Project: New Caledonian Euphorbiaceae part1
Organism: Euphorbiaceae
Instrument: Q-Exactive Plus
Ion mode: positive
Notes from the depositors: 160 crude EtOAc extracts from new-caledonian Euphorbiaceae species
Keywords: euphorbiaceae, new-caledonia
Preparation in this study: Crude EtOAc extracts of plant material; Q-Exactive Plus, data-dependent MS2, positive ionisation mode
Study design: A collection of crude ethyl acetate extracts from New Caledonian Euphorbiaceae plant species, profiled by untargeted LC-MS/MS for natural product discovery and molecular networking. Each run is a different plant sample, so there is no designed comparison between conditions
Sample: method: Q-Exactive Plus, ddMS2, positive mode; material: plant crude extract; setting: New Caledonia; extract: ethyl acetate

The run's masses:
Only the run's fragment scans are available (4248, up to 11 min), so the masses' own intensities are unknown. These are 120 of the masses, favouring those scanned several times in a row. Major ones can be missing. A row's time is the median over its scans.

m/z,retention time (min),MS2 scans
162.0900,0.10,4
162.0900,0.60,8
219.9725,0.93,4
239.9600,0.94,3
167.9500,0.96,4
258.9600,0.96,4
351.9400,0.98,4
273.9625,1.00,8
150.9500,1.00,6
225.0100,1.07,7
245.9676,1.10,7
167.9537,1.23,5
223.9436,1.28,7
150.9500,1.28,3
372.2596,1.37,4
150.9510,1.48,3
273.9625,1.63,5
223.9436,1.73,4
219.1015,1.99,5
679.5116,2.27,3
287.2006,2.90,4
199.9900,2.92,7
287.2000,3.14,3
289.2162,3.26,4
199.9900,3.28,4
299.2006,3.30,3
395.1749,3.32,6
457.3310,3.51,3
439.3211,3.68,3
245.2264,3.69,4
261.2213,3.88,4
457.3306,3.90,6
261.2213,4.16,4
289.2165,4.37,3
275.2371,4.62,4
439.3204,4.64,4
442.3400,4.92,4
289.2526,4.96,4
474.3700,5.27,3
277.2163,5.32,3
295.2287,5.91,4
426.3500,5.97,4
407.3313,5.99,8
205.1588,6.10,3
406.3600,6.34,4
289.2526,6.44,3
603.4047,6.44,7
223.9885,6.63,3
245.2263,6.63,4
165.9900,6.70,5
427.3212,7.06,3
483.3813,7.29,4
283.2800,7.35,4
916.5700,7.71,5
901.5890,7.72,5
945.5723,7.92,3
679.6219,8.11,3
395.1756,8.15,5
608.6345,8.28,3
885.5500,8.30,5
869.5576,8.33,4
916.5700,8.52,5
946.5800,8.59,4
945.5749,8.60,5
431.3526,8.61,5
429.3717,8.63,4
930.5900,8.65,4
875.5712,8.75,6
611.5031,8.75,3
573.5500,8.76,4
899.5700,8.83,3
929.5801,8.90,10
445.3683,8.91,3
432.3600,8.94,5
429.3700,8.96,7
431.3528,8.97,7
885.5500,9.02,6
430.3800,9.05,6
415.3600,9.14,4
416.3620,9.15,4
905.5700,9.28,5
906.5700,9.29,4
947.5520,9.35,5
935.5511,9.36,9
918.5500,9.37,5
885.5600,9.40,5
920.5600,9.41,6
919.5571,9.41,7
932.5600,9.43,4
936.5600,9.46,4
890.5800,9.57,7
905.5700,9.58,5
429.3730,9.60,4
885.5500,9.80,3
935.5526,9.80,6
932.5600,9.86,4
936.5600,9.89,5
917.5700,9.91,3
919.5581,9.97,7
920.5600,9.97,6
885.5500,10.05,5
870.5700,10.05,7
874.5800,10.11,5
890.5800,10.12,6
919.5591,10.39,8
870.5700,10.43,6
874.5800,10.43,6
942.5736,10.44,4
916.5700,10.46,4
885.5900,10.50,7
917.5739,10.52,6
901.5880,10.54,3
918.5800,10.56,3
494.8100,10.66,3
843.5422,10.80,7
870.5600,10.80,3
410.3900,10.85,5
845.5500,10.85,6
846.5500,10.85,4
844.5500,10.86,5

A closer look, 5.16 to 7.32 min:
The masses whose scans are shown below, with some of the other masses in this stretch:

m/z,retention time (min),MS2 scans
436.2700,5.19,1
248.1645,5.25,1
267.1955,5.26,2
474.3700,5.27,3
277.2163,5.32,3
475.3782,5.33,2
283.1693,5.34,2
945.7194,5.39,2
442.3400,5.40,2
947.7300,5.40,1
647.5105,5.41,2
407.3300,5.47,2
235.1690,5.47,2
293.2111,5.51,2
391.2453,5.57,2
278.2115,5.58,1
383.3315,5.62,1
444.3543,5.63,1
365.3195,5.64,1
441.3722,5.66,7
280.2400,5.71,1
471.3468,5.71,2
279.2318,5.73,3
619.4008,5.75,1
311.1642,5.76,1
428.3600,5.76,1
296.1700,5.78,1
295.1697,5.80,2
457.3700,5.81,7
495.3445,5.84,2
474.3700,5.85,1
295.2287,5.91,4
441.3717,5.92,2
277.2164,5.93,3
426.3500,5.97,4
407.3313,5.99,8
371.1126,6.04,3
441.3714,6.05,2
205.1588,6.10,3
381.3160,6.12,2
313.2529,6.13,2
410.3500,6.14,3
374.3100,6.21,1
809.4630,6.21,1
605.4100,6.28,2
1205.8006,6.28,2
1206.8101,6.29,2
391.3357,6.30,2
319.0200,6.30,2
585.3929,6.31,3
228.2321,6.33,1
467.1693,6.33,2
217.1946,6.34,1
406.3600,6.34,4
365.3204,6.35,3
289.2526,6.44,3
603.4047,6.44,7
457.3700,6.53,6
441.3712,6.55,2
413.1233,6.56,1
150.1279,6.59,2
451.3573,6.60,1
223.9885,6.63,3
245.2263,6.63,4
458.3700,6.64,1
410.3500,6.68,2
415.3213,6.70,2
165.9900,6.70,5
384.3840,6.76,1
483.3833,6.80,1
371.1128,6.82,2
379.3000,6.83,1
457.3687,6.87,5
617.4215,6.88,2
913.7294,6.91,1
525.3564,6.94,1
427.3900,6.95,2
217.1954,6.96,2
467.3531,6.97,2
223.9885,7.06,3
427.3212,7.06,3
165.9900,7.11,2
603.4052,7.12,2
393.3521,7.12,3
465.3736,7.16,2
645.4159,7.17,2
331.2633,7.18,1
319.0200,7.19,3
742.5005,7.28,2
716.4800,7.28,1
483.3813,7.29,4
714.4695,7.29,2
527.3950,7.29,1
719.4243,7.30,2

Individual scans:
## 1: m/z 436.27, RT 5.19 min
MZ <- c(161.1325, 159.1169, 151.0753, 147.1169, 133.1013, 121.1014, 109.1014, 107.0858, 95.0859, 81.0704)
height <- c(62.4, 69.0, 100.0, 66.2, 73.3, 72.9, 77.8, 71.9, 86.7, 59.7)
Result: Small ions: 109.1014 C8H13+, 107.0858 C8H11+, 95.0859 C7H11+, 81.0704 C6H9+.

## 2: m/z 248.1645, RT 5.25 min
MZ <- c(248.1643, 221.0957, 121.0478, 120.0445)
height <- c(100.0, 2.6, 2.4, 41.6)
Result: No annotation.

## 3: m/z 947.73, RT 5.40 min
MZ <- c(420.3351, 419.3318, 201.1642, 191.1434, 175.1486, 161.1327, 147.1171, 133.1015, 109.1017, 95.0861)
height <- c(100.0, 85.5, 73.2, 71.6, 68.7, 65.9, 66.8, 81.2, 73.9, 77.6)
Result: Small ions: 109.1017 C8H13+, 95.0861 C7H11+.

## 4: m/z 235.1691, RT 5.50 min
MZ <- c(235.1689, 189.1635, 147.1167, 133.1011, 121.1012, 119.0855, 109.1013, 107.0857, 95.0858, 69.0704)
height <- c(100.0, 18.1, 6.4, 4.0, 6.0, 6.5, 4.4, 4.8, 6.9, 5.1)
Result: C15H22O2, [M+H]+: 2-[(2R,8S,8aR)-8,8a-dimethyl-2,3,5,6,7,8-hexahydro-1H-naphthalen-2-yl]prop-2-enoic acid or an isomer (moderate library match). C=C(C(=O)O)C1CC=C2CCCC(C)C2(C)C1.
Assigned peaks:
235.1689 precursor
189.1635 C14H21+ (CH2O2 lost)
119.0855 C9H11+ (C6H12O2 lost)
109.1013 C8H13+ (C7H10O2 lost)
107.0857 C8H11+ (C7H12O2 lost)
95.0858 C7H11+ (C8H12O2 lost)

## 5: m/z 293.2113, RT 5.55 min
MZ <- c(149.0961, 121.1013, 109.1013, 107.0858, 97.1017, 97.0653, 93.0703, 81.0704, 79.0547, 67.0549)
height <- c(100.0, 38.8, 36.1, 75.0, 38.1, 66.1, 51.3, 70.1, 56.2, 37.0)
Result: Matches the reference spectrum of FA 18:3;O2: C18H30O4, ion [M+H-H2O]+.
Assigned peaks:
149.0961 C10H13O+ (C8H16O2 lost)
109.1013 C8H13+ (C10H16O3 lost)
107.0858 C8H11+ (C10H18O3 lost)
97.1017 C7H13+ (C11H16O3 lost)
97.0653 C6H9O+ (C12H20O2 lost)
93.0703 C7H9+
81.0704 C6H9+
79.0547 C6H7+
67.0549 C5H7+

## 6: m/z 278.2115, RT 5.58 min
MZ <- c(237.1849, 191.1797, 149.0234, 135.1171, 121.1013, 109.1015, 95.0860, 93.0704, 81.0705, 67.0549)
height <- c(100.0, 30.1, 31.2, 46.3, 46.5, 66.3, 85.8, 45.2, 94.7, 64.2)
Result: Small ions: 109.1015 C8H13+, 95.0860 C7H11+, 93.0704 C7H9+, 81.0705 C6H9+, 67.0549 C5H7+.

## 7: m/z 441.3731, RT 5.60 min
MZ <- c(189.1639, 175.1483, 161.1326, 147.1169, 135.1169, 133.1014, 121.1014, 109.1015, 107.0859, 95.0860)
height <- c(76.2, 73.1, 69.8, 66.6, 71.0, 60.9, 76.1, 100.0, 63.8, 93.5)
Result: C30H48O2, seen as [M+H]+. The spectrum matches 22-Hydoxy-2-hopen-1-one, CC(C)(O)C1CCC2(C)C1CCC1(C)C2CCC2C3(C)C(=O)C=CC(C)(C)C3CCC21C (MSI level 2). The spectrum does not separate it from Soyaspongenol C (CC1(C)C=CC2(C)CCC3(C)C(=CCC4C5(C)CCC(O)C(C)(CO)C5CCC43C)C2C1).
Assigned peaks:
189.1639 C14H21+
109.1015 C8H13+
107.0859 C8H11+
95.0860 C7H11+

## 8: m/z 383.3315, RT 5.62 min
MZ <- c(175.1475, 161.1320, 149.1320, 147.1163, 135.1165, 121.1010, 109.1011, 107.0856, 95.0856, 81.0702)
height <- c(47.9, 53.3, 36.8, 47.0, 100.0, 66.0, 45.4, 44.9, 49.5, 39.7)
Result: [M+H-H2O]+, C27H44O2, CC(C)C(=O)CCC(C)C1CCC2C3CC=C4CC(O)CCC4(C)C3CCC12C, 24-oxocholesterol (LMST01010133) [level 2].
Assigned peaks:
109.1011 C8H13+
107.0856 C8H11+
95.0856 C7H11+
81.0702 C6H9+

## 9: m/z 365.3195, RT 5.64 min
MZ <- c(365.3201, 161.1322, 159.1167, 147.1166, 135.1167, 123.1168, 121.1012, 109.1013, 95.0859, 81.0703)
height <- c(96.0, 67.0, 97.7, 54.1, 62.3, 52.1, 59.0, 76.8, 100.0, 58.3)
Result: Appears at about the same time as scan 8, and together they fit one molecule, C27H44O2, as [M+H-H2O]+ there and [M+H-2H2O]+ here. Going by this scan only: Small ions: 109.1013 C8H13+, 95.0859 C7H11+, 81.0703 C6H9+.

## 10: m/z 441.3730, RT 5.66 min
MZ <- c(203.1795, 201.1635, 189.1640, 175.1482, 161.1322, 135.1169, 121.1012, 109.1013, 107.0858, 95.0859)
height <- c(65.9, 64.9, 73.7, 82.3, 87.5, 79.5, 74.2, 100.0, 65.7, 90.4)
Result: C30H52O4, seen as [M+H-2H2O]+. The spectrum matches Protopanaxatriol, CC(C)=CCCC(C)(O)C1CCC2(C)C1C(O)CC1C3(C)CCC(O)C(C)(C)C3C(O)CC12C (MSI level 2). Compound class: Lipids and lipid-like molecules / Prenol lipids.
Assigned peaks:
203.1795 C15H23+
201.1635 C15H21+
189.1640 C14H21+
109.1013 C8H13+
107.0858 C8H11+
95.0859 C7H11+

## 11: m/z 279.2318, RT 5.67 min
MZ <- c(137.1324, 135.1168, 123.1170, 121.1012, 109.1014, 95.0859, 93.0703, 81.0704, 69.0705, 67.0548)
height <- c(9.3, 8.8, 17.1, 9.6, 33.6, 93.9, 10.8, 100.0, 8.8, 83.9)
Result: FA 18:3, C18H30O2, [M+H]+ (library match).
Assigned peaks:
137.1324 C10H17+ (C8H14O2 lost)
109.1014 C8H13+ (C10H18O2 lost)
95.0859 C7H11+ (C11H20O2 lost)
93.0703 C7H9+ (C11H22O2 lost)
81.0704 C6H9+ (C12H22O2 lost)
69.0705 C5H9+
67.0548 C5H7+

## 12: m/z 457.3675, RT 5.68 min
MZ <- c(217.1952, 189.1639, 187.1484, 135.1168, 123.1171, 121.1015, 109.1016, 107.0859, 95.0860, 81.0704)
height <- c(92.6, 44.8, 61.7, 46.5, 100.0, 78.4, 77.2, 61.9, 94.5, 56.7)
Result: Tentative: Ursolic acid (C30H48O3, [M+H]+), C(=O)(O)C12CCC(C)C(C)C1C1=CCC3C4(C)CCC(O)C(C)(C)C4CCC3(C)C1(C)CC2, or a close isomer. Compound class: Lipids and lipid-like molecules > Prenol lipids.
Assigned peaks:
217.1952 C16H25+
189.1639 C14H21+
109.1016 C8H13+
107.0859 C8H11+
95.0860 C7H11+
81.0704 C6H9+

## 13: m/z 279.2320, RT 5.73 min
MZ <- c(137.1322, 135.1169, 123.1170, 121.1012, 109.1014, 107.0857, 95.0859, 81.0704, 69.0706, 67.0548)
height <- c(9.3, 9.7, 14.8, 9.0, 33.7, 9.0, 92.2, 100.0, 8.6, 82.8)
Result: C18H30O2, seen as [M+H]+: FA 18:3.
Assigned peaks:
137.1322 C10H17+ (C8H14O2 lost)
109.1014 C8H13+ (C10H18O2 lost)
107.0857 C8H11+ (C10H20O2 lost)
95.0859 C7H11+ (C11H20O2 lost)
81.0704 C6H9+ (C12H22O2 lost)
69.0706 C5H9+
67.0548 C5H7+

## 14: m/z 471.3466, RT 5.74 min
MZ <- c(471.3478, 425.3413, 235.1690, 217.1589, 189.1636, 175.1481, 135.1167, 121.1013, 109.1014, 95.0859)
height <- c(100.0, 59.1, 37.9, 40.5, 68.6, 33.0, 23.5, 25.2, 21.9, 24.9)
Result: Tentative: enoxolone (C30H46O4, [M+H]+), CC1(C(=O)O)CCC2(C)CCC3(C)C(=CC(=O)C4C5(C)CCC(O)C(C)(C)C5CCC43C)C2C1, or a close isomer. Could also be CC1(C(=O)O)CCC2(C)CCC3(C)C(=C2C1)CC(=O)C1C2(C)CCC(O)C(C)(C)C2CCC13C.
Assigned peaks:
471.3478 precursor
425.3413 C29H45O2+ (CH2O2 lost)
235.1690 C15H23O2+
217.1589 C15H21O+
189.1636 C14H21+
109.1014 C8H13+
95.0859 C7H11+

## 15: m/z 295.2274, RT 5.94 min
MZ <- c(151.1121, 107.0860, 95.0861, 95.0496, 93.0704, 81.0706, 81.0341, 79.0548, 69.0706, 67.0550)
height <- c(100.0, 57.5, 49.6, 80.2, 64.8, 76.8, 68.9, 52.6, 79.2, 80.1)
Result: FA 18:3;O, C18H30O3, [M+H]+ (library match). The places of the oxygens and of any double bond are not determined.
Assigned peaks:
151.1121 C10H15O+ (C8H16O2 lost)
107.0860 C8H11+ (C10H20O3 lost)
95.0861 C7H11+
95.0496 C6H7O+
93.0704 C7H9+
81.0706 C6H9+
81.0341 C5H5O+
79.0548 C6H7+
69.0706 C5H9+
67.0550 C5H7+

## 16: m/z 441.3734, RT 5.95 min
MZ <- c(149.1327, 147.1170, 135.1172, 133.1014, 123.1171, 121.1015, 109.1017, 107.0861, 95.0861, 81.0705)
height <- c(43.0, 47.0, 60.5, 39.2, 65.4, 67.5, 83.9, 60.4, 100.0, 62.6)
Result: Level 2: 22-Hydoxy-2-hopen-1-one | C30H48O2 | [M+H]+ | CC(C)(O)C1CCC2(C)C1CCC1(C)C2CCC2C3(C)C(=O)C=CC(C)(C)C3CCC21C The spectrum does not separate it from Soyaspongenol C (CC1(C)C=CC2(C)CCC3(C)C(=CCC4C5(C)CCC(O)C(C)(CO)C5CCC43C)C2C1).
Assigned peaks:
109.1017 C8H13+
107.0861 C8H11+
95.0861 C7H11+
81.0705 C6H9+

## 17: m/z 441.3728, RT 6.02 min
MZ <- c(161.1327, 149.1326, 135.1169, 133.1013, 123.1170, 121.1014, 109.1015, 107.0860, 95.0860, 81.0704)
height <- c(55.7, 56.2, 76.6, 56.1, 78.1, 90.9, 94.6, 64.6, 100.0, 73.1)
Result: C30H48O2, [M+H]+: 22-Hydoxy-2-hopen-1-one or an isomer (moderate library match). CC(C)(O)C1CCC2(C)C1CCC1(C)C2CCC2C3(C)C(=O)C=CC(C)(C)C3CCC21C.
Assigned peaks:
109.1015 C8H13+
107.0860 C8H11+
95.0860 C7H11+
81.0704 C6H9+

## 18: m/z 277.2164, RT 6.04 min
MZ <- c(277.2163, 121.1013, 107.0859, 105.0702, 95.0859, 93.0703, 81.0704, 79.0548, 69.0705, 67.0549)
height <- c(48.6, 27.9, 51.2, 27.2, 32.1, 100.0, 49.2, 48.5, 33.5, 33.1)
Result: FA 18:4, C18H28O2, [M+H]+ (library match).
Assigned peaks:
277.2163 precursor
107.0859 C8H11+ (C10H18O2 lost)
105.0702 C8H9+ (C10H20O2 lost)
95.0859 C7H11+ (C11H18O2 lost)
93.0703 C7H9+ (C11H20O2 lost)
81.0704 C6H9+ (C12H20O2 lost)
79.0548 C6H7+ (C12H22O2 lost)
69.0705 C5H9+
67.0549 C5H7+

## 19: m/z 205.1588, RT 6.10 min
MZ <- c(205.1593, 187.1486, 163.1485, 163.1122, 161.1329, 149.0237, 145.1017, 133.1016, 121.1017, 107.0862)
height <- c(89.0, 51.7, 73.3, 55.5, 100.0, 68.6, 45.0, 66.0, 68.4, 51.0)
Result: Small ions: 163.1122 C11H15O+, 107.0862 C8H11+.

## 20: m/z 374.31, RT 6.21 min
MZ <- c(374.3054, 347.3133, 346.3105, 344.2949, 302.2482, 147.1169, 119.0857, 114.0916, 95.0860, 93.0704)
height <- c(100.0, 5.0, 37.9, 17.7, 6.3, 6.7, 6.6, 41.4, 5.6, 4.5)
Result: Small ions: 119.0857 C9H11+, 114.0916 C6H12NO+, 95.0860 C7H11+, 93.0704 C7H9+.

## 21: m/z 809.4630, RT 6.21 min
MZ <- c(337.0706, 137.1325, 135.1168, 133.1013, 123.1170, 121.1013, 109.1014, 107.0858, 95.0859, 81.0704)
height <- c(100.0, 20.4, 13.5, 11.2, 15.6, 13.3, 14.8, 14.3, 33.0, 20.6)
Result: Small ions: 137.1325 C10H17+, 109.1014 C8H13+, 107.0858 C8H11+, 95.0859 C7H11+, 81.0704 C6H9+.

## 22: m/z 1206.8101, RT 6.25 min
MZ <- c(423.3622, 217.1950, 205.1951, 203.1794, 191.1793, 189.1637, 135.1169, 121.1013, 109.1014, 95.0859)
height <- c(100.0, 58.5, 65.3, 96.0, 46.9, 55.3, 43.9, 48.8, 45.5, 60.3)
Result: Small ions: 109.1014 C8H13+, 95.0859 C7H11+.

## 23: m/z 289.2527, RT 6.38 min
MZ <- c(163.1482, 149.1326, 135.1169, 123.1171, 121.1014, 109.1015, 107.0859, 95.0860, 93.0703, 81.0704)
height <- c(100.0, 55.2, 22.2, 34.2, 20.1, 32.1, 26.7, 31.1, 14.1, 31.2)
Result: Level 2: C20H34O2 | [M+H-H2O]+ | CC(=CCCC(C)C1CCC(C)C12CC=C(C)C(O)C2)CO Isomers are not excluded.
Assigned peaks:
109.1015 C8H13+ (C12H20O lost)
107.0859 C8H11+ (C12H22O lost)
95.0860 C7H11+ (C13H22O lost)
93.0703 C7H9+ (C13H24O lost)
81.0704 C6H9+

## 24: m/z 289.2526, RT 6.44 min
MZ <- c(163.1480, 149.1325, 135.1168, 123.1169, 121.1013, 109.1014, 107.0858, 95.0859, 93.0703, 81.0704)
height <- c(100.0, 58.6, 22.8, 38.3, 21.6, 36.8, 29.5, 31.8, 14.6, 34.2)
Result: Level 2: C20H34O2 | [M+H-H2O]+ | CC(=CCCC(C)C1CCC(C)C12CC=C(C)C(O)C2)CO.
Assigned peaks:
109.1014 C8H13+ (C12H20O lost)
107.0858 C8H11+ (C12H22O lost)
95.0859 C7H11+ (C13H22O lost)
93.0703 C7H9+ (C13H24O lost)
81.0704 C6H9+

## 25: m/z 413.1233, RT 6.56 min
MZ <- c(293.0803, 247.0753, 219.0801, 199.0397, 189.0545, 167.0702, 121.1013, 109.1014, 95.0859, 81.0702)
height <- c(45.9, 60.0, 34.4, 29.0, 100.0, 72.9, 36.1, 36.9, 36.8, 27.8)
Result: Small ions: 109.1014 C8H13+, 95.0859 C7H11+, 81.0702 C6H9+.

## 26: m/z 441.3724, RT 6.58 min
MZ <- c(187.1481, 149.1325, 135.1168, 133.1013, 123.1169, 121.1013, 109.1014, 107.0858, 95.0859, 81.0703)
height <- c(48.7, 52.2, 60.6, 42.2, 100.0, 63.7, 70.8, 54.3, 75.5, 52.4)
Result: C30H52O4, [M+H-2H2O]+: Protopanaxatriol or an isomer (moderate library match). CC(C)=CCCC(C)(O)C1CCC2(C)C1C(O)CC1C3(C)CCC(O)C(C)(C)C3C(O)CC12C.
Assigned peaks:
109.1014 C8H13+
107.0858 C8H11+
95.0859 C7H11+
81.0703 C6H9+

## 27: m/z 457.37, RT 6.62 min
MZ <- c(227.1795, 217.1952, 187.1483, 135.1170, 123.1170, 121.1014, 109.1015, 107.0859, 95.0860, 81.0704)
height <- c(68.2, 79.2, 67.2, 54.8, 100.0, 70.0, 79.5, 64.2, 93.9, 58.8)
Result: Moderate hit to Ursolic acid, CC1CCC2(C(=O)O)CCC3(C)C(=CCC4C5(C)CCC(O)C(C)(C)C5CCC43C)C2C1C; C30H48O3 as [M+H]+. The formula is firmer than the structure.
Assigned peaks:
217.1952 C16H25+
109.1015 C8H13+
107.0859 C8H11+
95.0860 C7H11+
81.0704 C6H9+

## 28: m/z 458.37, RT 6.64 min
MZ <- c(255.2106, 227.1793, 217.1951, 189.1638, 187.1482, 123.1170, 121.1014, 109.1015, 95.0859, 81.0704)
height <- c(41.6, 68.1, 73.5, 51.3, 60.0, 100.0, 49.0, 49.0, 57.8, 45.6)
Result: Likely formula C30H48O3 ([M+H]+, ion C30H49O3+). The selected precursor is its M+1 isotope peak.

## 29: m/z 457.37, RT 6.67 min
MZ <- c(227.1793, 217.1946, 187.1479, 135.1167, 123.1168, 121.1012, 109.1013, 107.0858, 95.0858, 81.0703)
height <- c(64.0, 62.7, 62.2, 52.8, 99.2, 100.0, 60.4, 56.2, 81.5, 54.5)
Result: Level 3: C30H48O3 | [M+H]+ | Ursolic acid or isomer | OC(=O)C12CCC(C)C(C)C1C1=CCC3C4(C)CCC(O)C(C)(C)C4CCC3(C)C1(C)CC2.
Assigned peaks:
217.1946 C16H25+
109.1013 C8H13+
107.0858 C8H11+
95.0858 C7H11+
81.0703 C6H9+

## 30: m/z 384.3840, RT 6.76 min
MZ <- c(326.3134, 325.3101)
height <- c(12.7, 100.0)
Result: Not annotated.

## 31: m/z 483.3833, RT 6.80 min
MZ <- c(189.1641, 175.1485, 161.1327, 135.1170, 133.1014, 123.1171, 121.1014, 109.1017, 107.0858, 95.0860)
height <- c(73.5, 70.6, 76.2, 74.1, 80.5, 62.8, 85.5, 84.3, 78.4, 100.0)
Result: Level 3: C32H50O3 | [M+H]+ | C1CC2(COC(C)=O)CCC3(C)C(CCC4C5(C)CCC(=O)C(C)(C)C5CCC43C)C2C1C(=C)C or isomer. Class: Lipids and lipid-like molecules / Prenol lipids.
Assigned peaks:
189.1641 C14H21+
109.1017 C8H13+
107.0858 C8H11+
95.0860 C7H11+

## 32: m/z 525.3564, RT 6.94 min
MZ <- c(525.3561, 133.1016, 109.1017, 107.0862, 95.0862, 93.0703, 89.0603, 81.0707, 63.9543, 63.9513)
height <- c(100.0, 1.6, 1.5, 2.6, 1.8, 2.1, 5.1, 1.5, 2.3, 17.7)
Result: Small ions: 109.1017 C8H13+, 107.0862 C8H11+, 95.0862 C7H11+, 93.0703 C7H9+, 89.0603 C4H9O2+, 81.0707 C6H9+. Possible markers: 89.0603 (polyethylene glycol unit).

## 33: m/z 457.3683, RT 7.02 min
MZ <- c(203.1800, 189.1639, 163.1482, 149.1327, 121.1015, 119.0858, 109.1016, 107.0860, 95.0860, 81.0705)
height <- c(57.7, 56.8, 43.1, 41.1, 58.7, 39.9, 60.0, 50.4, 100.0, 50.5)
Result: [M+H]+ of C30H48O3. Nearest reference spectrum Ursolic acid, CC1CCC2(C(=O)O)CCC3(C)C(=CCC4C5(C)CCC(O)C(C)(C)C5CCC43C)C2C1C; the fit is partial, so an isomer is as likely. Ambiguous: Oleanolic acid (CC1(C)CCC2(C(=O)O)CCC3(C)C(=CCC4C5(C)CCC(O)C(C)(C)C5CCC43C)C2C1) fits too.
Assigned peaks:
203.1800 C15H23+
189.1639 C14H21+
119.0858 C9H11+
109.1016 C8H13+
107.0860 C8H11+
95.0860 C7H11+
81.0705 C6H9+

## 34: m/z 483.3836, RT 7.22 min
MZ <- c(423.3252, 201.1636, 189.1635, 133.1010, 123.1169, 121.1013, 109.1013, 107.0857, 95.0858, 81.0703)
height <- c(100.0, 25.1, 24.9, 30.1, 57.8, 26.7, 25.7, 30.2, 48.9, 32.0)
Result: Ion C32H51O3+; neutral C32H50O3, RDBE 8; structure open.
Assigned peaks:
423.3252 C29H43O2+ (C3H8O lost)
201.1636 C15H21+
189.1635 C14H21+
109.1013 C8H13+
107.0857 C8H11+
95.0858 C7H11+
81.0703 C6H9+

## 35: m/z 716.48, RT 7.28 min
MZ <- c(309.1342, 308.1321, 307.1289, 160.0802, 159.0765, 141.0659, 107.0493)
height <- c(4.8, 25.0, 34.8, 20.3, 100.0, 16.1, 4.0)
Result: Small ions: 159.0765 C6H11N2O3+, 141.0659 C6H9N2O2+.

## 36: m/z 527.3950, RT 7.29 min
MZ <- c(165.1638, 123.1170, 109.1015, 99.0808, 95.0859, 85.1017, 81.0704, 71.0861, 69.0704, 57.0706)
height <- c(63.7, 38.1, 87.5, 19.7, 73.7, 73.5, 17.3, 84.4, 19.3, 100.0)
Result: Small ions: 165.1638 C12H21+, 109.1015 C8H13+, 99.0808 C6H11O+, 95.0859 C7H11+, 85.1017 C6H13+, 81.0704 C6H9+, 71.0861 C5H11+, 69.0704 C5H9+, 57.0706 C4H9+.

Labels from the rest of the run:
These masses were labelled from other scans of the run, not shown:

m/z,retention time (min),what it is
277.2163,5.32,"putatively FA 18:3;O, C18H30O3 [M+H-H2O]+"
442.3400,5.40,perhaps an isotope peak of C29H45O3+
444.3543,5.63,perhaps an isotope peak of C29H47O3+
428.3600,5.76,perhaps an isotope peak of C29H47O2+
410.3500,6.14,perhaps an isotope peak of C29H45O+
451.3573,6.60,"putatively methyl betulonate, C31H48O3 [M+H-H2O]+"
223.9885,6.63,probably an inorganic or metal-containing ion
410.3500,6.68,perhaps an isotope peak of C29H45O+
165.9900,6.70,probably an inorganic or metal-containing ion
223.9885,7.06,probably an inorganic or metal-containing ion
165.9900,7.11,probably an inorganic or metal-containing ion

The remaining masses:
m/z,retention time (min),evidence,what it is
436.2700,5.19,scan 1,unknown
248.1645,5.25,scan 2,unknown
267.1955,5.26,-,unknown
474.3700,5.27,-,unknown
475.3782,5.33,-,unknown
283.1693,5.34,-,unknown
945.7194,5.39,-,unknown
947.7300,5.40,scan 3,unknown
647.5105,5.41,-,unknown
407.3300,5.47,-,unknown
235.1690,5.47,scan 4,"tentatively 2-[(2R,8S,8aR)-8,8a-dimethyl-2,3,5,6,7,8-hexahydro-1H-naphthalen-2-yl]prop-2-enoic acid or an isomer, C15H22O2 [M+H]+"
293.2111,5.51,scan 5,"putatively FA 18:3;O2, C18H30O4 [M+H-H2O]+"
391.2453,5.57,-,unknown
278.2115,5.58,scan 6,unknown
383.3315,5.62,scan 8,"putatively 24-oxocholesterol (LMST01010133), C27H44O2 [M+H-H2O]+"
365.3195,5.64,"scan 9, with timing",probably [M+H-2H2O]+ of the molecule that gives 383.3315 (putatively 24-oxocholesterol (LMST01010133))
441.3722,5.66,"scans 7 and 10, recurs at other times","putatively 22-Hydoxy-2-hopen-1-one or an isomer, C30H48O2 [M+H]+ (perhaps background, or a peak's tail)"
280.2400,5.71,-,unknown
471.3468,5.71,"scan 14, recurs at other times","tentatively enoxolone or an isomer, C30H46O4 [M+H]+ (perhaps background, or a peak's tail)"
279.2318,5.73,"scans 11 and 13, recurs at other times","putatively FA 18:3, C18H30O2 [M+H]+ (perhaps background, or a peak's tail)"
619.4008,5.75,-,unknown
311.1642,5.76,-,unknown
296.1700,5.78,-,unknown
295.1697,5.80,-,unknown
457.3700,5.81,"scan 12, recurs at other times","tentatively Ursolic acid or an isomer, C30H48O3 [M+H]+ (perhaps background, or a peak's tail)"
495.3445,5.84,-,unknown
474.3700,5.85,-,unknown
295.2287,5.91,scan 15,"putatively FA 18:3;O, C18H30O3 [M+H]+"
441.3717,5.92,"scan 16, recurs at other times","putatively 22-Hydoxy-2-hopen-1-one or an isomer, C30H48O2 [M+H]+ (perhaps background, or a peak's tail)"
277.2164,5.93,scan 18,"putatively FA 18:4, C18H28O2 [M+H]+"
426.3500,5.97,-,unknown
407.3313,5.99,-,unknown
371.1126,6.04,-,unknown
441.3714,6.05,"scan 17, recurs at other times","tentatively 22-Hydoxy-2-hopen-1-one or an isomer, C30H48O2 [M+H]+ (perhaps background, or a peak's tail)"
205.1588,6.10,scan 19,unknown
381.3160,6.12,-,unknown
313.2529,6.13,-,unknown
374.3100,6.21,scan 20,unknown
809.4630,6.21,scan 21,unknown
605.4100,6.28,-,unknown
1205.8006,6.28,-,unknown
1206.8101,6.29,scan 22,unknown
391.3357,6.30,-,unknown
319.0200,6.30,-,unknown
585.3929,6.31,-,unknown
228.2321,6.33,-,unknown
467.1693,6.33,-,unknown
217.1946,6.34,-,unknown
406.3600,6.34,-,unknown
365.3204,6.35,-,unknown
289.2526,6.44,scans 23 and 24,"putatively CC(=CCCC(C)C1CCC(C)C12CC=C(C)C(O)C2)CO, C20H34O2 [M+H-H2O]+"
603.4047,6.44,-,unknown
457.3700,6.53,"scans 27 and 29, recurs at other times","tentatively Ursolic acid or an isomer, C30H48O3 [M+H]+ (perhaps background, or a peak's tail)"
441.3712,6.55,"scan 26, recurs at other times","tentatively Protopanaxatriol or an isomer, C30H52O4 [M+H-2H2O]+ (perhaps background, or a peak's tail)"
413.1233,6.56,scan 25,unknown
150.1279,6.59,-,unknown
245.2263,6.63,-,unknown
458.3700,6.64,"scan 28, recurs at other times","perhaps an isotope peak of C30H49O3+ (perhaps background, or a peak's tail)"
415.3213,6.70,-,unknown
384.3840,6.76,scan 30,unknown
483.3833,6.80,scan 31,"tentatively C=C(C)C1CCC2(COC(C)=O)CCC3(C)C(CCC4C5(C)CCC(=O)C(C)(C)C5CCC43C)C12 or an isomer, C32H50O3 [M+H]+"
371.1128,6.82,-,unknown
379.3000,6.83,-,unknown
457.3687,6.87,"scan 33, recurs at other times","tentatively Ursolic acid or an isomer, C30H48O3 [M+H]+ (perhaps background, or a peak's tail)"
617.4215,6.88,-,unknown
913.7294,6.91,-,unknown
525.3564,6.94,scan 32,unknown
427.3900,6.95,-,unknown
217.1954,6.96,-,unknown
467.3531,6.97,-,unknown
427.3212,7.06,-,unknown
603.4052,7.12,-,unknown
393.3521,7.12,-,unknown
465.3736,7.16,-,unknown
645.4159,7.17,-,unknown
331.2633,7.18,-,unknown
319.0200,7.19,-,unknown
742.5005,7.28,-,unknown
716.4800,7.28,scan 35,unknown
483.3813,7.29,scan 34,C32H51O3+
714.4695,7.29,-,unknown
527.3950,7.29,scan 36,unknown
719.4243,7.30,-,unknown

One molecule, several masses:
- At 5.62 min, 2 masses probably come from one molecule, putatively 24-oxocholesterol (LMST01010133) (C27H44O2): 383.3315 [M+H-H2O]+ and 365.3195 [M+H-2H2O]+.